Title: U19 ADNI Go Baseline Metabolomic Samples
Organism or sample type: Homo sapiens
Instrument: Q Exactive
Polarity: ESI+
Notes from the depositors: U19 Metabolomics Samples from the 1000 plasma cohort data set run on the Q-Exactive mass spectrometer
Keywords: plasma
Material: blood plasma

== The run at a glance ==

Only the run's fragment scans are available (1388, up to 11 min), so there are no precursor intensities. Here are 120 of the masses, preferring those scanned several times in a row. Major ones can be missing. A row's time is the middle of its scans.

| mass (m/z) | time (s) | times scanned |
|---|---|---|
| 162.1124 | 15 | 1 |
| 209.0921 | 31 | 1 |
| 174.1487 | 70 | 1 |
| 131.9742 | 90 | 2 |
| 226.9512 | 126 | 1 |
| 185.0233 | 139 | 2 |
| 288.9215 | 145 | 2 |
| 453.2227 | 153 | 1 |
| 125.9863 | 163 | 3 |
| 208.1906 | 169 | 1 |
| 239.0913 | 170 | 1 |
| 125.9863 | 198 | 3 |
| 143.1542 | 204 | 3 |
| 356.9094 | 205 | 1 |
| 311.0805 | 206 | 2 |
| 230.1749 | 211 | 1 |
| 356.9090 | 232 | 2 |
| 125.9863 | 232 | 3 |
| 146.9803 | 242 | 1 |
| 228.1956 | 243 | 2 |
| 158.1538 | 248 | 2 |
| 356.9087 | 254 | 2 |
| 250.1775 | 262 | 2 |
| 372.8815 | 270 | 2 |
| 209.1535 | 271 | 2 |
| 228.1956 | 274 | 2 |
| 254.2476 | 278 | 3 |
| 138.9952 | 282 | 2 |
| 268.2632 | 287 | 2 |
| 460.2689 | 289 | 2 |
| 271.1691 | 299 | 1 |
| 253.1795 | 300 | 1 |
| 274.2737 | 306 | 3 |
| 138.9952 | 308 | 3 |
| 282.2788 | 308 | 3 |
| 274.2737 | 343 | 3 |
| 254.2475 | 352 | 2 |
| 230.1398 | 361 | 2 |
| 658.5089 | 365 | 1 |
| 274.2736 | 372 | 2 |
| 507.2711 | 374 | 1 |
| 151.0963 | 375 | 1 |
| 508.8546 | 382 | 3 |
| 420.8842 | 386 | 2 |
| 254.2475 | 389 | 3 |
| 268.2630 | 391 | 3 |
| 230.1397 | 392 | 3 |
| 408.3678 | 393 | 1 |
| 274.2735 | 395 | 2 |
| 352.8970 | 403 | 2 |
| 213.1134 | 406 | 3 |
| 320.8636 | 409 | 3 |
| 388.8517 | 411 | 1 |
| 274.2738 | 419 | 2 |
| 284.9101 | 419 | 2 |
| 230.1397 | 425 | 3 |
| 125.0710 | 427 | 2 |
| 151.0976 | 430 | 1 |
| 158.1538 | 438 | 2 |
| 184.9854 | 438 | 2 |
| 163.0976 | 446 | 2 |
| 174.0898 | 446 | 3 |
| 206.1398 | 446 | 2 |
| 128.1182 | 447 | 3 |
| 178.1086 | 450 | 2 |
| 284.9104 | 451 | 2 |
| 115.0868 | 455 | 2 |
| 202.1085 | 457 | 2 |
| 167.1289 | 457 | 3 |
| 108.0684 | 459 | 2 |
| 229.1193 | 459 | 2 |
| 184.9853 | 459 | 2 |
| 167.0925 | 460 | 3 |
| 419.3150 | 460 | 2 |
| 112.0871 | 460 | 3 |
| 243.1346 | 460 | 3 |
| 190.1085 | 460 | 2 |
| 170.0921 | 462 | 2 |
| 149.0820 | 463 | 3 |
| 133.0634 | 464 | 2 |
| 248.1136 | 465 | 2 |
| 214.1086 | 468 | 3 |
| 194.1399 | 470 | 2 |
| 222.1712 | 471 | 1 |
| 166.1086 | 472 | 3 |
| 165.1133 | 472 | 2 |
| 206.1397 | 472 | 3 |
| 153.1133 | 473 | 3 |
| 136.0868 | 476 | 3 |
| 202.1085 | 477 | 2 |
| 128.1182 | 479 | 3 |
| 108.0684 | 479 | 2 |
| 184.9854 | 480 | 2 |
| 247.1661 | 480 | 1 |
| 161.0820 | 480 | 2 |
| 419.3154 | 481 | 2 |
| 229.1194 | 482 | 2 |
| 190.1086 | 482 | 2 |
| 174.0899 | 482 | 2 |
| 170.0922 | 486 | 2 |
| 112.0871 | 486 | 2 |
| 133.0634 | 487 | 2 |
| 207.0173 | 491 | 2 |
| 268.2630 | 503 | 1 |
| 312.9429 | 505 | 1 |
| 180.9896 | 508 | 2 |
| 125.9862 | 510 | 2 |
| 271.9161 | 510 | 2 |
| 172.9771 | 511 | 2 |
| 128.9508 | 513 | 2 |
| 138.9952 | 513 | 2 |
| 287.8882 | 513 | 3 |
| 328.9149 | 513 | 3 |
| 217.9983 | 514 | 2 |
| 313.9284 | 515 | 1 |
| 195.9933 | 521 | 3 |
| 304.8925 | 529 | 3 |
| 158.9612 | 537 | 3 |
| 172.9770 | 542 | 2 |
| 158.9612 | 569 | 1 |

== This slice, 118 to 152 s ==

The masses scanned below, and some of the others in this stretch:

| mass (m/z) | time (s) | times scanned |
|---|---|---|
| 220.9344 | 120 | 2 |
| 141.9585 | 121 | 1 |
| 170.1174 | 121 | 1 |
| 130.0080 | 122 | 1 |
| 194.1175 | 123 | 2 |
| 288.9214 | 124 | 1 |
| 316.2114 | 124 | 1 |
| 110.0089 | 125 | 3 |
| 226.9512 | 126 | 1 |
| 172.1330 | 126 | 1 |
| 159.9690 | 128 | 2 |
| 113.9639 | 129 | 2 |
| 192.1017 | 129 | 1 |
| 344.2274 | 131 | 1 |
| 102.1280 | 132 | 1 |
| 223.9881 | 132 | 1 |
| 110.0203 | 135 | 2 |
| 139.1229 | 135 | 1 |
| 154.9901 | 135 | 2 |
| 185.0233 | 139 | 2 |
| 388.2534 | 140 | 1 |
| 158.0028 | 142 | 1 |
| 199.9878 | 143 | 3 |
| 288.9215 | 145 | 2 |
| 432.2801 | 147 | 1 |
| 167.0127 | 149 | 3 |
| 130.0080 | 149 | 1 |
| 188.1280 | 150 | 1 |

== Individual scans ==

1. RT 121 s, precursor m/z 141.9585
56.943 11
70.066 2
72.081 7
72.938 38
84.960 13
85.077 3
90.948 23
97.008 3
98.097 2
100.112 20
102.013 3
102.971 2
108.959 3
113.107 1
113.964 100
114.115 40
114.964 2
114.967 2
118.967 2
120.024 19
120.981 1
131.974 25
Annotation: Likely inorganic or metal-containing ion. Estimated probability 0.80.

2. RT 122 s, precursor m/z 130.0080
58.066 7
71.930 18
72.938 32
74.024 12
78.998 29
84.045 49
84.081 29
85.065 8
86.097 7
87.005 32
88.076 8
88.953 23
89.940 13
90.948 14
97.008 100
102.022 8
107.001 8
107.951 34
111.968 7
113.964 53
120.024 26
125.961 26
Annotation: No confident formula. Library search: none.

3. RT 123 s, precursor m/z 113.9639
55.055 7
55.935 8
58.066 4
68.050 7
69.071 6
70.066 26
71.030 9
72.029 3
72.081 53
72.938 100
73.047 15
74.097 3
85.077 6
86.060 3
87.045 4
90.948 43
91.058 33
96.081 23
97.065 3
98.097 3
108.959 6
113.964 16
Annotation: Likely iron adduct ion: FeC2H4NO+. This scan alone may not settle the call. Estimated probability 0.95.

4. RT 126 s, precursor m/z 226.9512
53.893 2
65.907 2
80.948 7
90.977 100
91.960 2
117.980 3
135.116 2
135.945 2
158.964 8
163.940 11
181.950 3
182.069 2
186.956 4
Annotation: Likely salt cluster ion. Estimated probability 0.80.

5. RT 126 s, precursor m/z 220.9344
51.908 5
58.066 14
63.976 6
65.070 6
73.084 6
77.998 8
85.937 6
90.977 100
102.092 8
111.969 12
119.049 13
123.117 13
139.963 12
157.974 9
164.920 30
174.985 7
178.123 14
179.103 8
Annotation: Likely inorganic or metal-containing ion. Estimated probability 0.80.

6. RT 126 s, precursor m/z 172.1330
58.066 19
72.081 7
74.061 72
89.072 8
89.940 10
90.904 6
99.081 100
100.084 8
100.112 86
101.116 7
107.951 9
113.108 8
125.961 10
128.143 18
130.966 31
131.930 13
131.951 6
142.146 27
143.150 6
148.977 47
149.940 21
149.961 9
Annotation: Likely formula C9H17NO2 ([M+H]+, ion C9H18NO2+). Estimated probability 0.85.
Peaks: m/z 58.066 C3H8N+ (loss of C6H10O2); m/z 72.081 C4H10N+ (loss of C5H8O2); m/z 74.061 C3H8NO+ (loss of C6H10O); m/z 99.081 C6H11O+ (loss of C3H7NO); m/z 100.112 C6H14N+ (loss of C3H4O2); m/z 128.143 C8H18N+ (loss of CO2)

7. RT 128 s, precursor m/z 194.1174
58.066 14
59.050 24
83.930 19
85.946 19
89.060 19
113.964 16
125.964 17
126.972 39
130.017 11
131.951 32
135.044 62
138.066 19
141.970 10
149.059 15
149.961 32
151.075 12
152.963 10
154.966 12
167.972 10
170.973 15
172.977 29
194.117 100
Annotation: Composition C11H16NO2+; not identified further. This scan alone may not settle the call.

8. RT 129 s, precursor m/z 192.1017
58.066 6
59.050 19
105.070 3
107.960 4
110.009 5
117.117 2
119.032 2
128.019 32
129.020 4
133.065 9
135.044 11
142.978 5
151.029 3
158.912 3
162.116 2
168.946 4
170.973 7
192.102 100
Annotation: Best ion formula, uncertain: C11H14NO2+. This scan alone may not settle the call.

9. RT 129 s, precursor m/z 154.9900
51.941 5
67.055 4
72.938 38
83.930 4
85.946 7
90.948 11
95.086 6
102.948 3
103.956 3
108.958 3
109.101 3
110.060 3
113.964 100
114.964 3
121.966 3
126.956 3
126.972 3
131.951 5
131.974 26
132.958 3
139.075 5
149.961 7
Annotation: Likely inorganic or metal-containing ion. Estimated probability 0.80.

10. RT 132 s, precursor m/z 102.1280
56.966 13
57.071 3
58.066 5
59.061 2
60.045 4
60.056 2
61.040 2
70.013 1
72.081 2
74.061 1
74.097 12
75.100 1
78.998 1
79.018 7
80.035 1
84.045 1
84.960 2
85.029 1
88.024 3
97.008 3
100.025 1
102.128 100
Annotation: Best ion formula, uncertain: C6H16N+.

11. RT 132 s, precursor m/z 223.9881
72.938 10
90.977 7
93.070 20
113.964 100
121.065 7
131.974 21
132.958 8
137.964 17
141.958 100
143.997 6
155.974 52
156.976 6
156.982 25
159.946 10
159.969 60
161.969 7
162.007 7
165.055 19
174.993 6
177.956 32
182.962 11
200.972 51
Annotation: Likely inorganic or metal-containing ion. Estimated probability 0.80.

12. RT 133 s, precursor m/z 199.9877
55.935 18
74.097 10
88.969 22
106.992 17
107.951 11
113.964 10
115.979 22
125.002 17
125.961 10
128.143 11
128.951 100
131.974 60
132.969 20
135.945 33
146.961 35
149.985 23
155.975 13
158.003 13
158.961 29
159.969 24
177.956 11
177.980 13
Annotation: Likely inorganic or metal-containing ion. Estimated probability 0.80.

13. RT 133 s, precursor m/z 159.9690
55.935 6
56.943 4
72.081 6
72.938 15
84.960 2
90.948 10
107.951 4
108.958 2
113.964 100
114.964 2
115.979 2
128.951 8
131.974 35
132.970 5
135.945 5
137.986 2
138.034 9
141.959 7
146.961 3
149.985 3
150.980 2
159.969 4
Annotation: Likely inorganic or metal-containing ion. Estimated probability 0.80.

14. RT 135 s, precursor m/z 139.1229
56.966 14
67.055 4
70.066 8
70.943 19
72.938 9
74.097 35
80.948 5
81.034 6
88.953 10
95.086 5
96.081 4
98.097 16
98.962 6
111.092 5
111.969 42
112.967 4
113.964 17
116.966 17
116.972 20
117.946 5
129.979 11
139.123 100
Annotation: Best ion formula, uncertain: C8H15N2+. The call may need more than this one scan.

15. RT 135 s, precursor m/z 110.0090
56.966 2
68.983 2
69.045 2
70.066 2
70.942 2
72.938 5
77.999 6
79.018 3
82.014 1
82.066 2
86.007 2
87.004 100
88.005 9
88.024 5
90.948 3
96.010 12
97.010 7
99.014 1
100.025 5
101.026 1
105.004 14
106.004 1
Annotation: Likely magnesium adduct ion: MgC3H4NO2+. Estimated probability 0.94.

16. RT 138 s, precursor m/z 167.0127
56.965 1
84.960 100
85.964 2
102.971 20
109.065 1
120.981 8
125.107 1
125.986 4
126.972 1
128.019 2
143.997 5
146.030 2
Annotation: Likely inorganic or metal-containing ion. Estimated probability 0.80.

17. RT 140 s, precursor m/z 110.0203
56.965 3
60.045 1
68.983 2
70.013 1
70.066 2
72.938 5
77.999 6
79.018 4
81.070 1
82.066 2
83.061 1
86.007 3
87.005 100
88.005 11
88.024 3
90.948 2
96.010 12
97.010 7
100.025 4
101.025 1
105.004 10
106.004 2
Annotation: Likely inorganic or metal-containing ion. Estimated probability 0.91.

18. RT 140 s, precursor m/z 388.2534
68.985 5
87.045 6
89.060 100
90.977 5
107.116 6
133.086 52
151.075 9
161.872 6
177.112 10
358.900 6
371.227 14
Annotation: [M+NH4]+ of C16H34O9, probably Octaethylene glycol, OCCOCCOCCOCCOCCOCCOCCOCCO. Estimated probability 0.88. Class: Organooxygen compounds.
Structure candidates for C16H34O9 [M+NH4]+, most likely first: Octaethylene glycol, OCCOCCOCCOCCOCCOCCOCCOCCO 88%; other 12%
Peaks: m/z 87.045 C4H7O2+; m/z 89.060 C4H9O2+ (*CCOCCO); m/z 133.086 C6H13O3+ (*CCOCCOCCO); m/z 151.075 C9H11O2+; m/z 177.112 C8H17O4+ (*CCOCCOCCOCCO); m/z 371.227 C16H35O9+ (loss of NH3)

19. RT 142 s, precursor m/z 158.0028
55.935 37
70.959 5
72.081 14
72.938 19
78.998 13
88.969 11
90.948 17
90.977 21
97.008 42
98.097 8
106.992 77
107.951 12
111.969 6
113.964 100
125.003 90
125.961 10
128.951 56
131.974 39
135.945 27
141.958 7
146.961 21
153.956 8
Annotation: No confident formula. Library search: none.

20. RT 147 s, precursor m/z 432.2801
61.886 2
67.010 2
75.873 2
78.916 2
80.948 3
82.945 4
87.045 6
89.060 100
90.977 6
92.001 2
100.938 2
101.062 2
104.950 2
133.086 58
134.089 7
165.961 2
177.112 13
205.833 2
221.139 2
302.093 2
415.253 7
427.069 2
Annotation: [M+NH4]+ of C18H38O10, probably Nonaethylene glycol, OCCOCCOCCOCCOCCOCCOCCOCCOCCO. Estimated probability 0.86.
Structure candidates for C18H38O10 [M+NH4]+, most likely first: Nonaethylene glycol, OCCOCCOCCOCCOCCOCCOCCOCCOCCO 86%; other 14%
Peaks: m/z 87.045 C4H7O2+; m/z 89.060 C4H9O2+ (*CCOCCO); m/z 133.086 C6H13O3+ (*CCOCCOCCO); m/z 177.112 C8H17O4+ (*CCOCCOCCOCCO); m/z 415.253 C18H39O10+ (loss of NH3)

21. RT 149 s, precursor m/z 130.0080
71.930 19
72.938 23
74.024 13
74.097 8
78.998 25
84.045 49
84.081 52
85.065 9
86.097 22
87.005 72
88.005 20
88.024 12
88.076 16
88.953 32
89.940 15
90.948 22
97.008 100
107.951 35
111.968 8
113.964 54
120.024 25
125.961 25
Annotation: No confident formula. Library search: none.

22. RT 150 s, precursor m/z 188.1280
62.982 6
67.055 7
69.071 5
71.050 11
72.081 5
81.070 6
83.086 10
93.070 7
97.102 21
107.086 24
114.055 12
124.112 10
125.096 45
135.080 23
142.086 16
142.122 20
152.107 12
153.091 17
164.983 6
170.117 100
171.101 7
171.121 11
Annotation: Tentatively 9-amino-9-oxononanoic acid, NC(=O)CCCCCCCC(=O)O (C9H17NO3, [M+H]+). Estimated probability 0.51.
Structure candidates for C9H17NO3 [M+H]+, most likely first: 9-amino-9-oxononanoic acid, NC(=O)CCCCCCCC(=O)O 51%; 8-amino-7-oxononanoic acid, CC(N)C(=O)CCCCCC(=O)O 7%; 8-amino-2-methyl-8-oxooctanoic acid, CC(CCCCCC(N)=O)C(=O)O 5%; other 37%
Peaks: m/z 67.055 C5H7+ (loss of C4H11NO3); m/z 69.071 C5H9+ (loss of C4H9NO3); m/z 71.050 C4H7O+ (loss of C5H11NO2); m/z 72.081 C4H10N+ (loss of C5H8O3); m/z 81.070 C6H9+ (loss of C3H9NO3); m/z 83.086 C6H11+ (loss of C3H7NO3); m/z 93.070 C7H9+; m/z 97.102 C7H13+ (loss of C2H5NO3); m/z 107.086 C8H11+; m/z 114.055 C5H8NO2+ (loss of C4H10O); m/z 124.112 C8H14N+ (loss of CH2O2 + H2O); m/z 125.096 C8H13O+ (loss of CH5NO2); m/z 135.080 C9H11O+ (loss of 2 H2O + NH3); m/z 142.086 C7H12NO2+ (loss of C2H6O); m/z 142.122 C8H16NO+ (loss of CH2O2); m/z 152.107 C9H14NO+ (loss of 2 H2O); m/z 153.091 C9H13O2+ (loss of H2O + NH3); m/z 170.117 C9H16NO2+ (loss of H2O); m/z 171.101 C9H15O3+ (loss of NH3)

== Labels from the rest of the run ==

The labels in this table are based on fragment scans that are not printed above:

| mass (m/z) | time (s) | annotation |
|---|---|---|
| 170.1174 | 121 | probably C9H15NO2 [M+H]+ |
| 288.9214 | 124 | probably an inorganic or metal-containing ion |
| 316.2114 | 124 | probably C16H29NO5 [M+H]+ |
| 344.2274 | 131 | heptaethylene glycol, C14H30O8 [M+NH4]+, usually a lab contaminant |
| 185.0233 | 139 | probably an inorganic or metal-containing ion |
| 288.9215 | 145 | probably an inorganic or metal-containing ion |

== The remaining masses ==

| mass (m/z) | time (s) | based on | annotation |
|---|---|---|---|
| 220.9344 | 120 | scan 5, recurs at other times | probably an inorganic or metal-containing ion (perhaps background, or a peak's tail) |
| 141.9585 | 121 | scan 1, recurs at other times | probably an inorganic or metal-containing ion (perhaps background, or a peak's tail) |
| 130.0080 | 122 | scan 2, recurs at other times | unlabelled (perhaps background, or a peak's tail) |
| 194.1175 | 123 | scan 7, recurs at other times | probably C11H16NO2+ (perhaps background, or a peak's tail) |
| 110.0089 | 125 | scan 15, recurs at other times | probably a magnesium adduct ion (perhaps background, or a peak's tail) |
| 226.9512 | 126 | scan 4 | probably a salt cluster ion |
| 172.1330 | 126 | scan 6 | probably C9H17NO2 [M+H]+ |
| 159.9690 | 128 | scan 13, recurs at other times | probably an inorganic or metal-containing ion (perhaps background, or a peak's tail) |
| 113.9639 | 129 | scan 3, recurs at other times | probably an iron adduct ion (perhaps background, or a peak's tail) |
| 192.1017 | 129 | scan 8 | tentatively C11H14NO2+ |
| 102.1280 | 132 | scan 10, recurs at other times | tentatively C6H16N+ (perhaps background, or a peak's tail) |
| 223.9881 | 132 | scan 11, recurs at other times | probably an inorganic or metal-containing ion (perhaps background, or a peak's tail) |
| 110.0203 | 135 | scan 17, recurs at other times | probably an inorganic or metal-containing ion (perhaps background, or a peak's tail) |
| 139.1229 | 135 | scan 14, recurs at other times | tentatively C8H15N2+ (perhaps background, or a peak's tail) |
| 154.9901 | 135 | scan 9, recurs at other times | probably an inorganic or metal-containing ion (perhaps background, or a peak's tail) |
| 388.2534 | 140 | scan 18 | likely Octaethylene glycol, C16H34O9 [M+NH4]+, usually a lab contaminant |
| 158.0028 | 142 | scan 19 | unlabelled |
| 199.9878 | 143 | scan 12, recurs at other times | probably an inorganic or metal-containing ion (perhaps background, or a peak's tail) |
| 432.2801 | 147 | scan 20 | likely Nonaethylene glycol, C18H38O10 [M+NH4]+, usually a lab contaminant |
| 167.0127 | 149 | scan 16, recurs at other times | probably an inorganic or metal-containing ion (perhaps background, or a peak's tail) |
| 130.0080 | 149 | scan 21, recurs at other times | unlabelled (perhaps background, or a peak's tail) |
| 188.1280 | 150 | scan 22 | tentatively 9-amino-9-oxononanoic acid, C9H17NO3 [M+H]+ |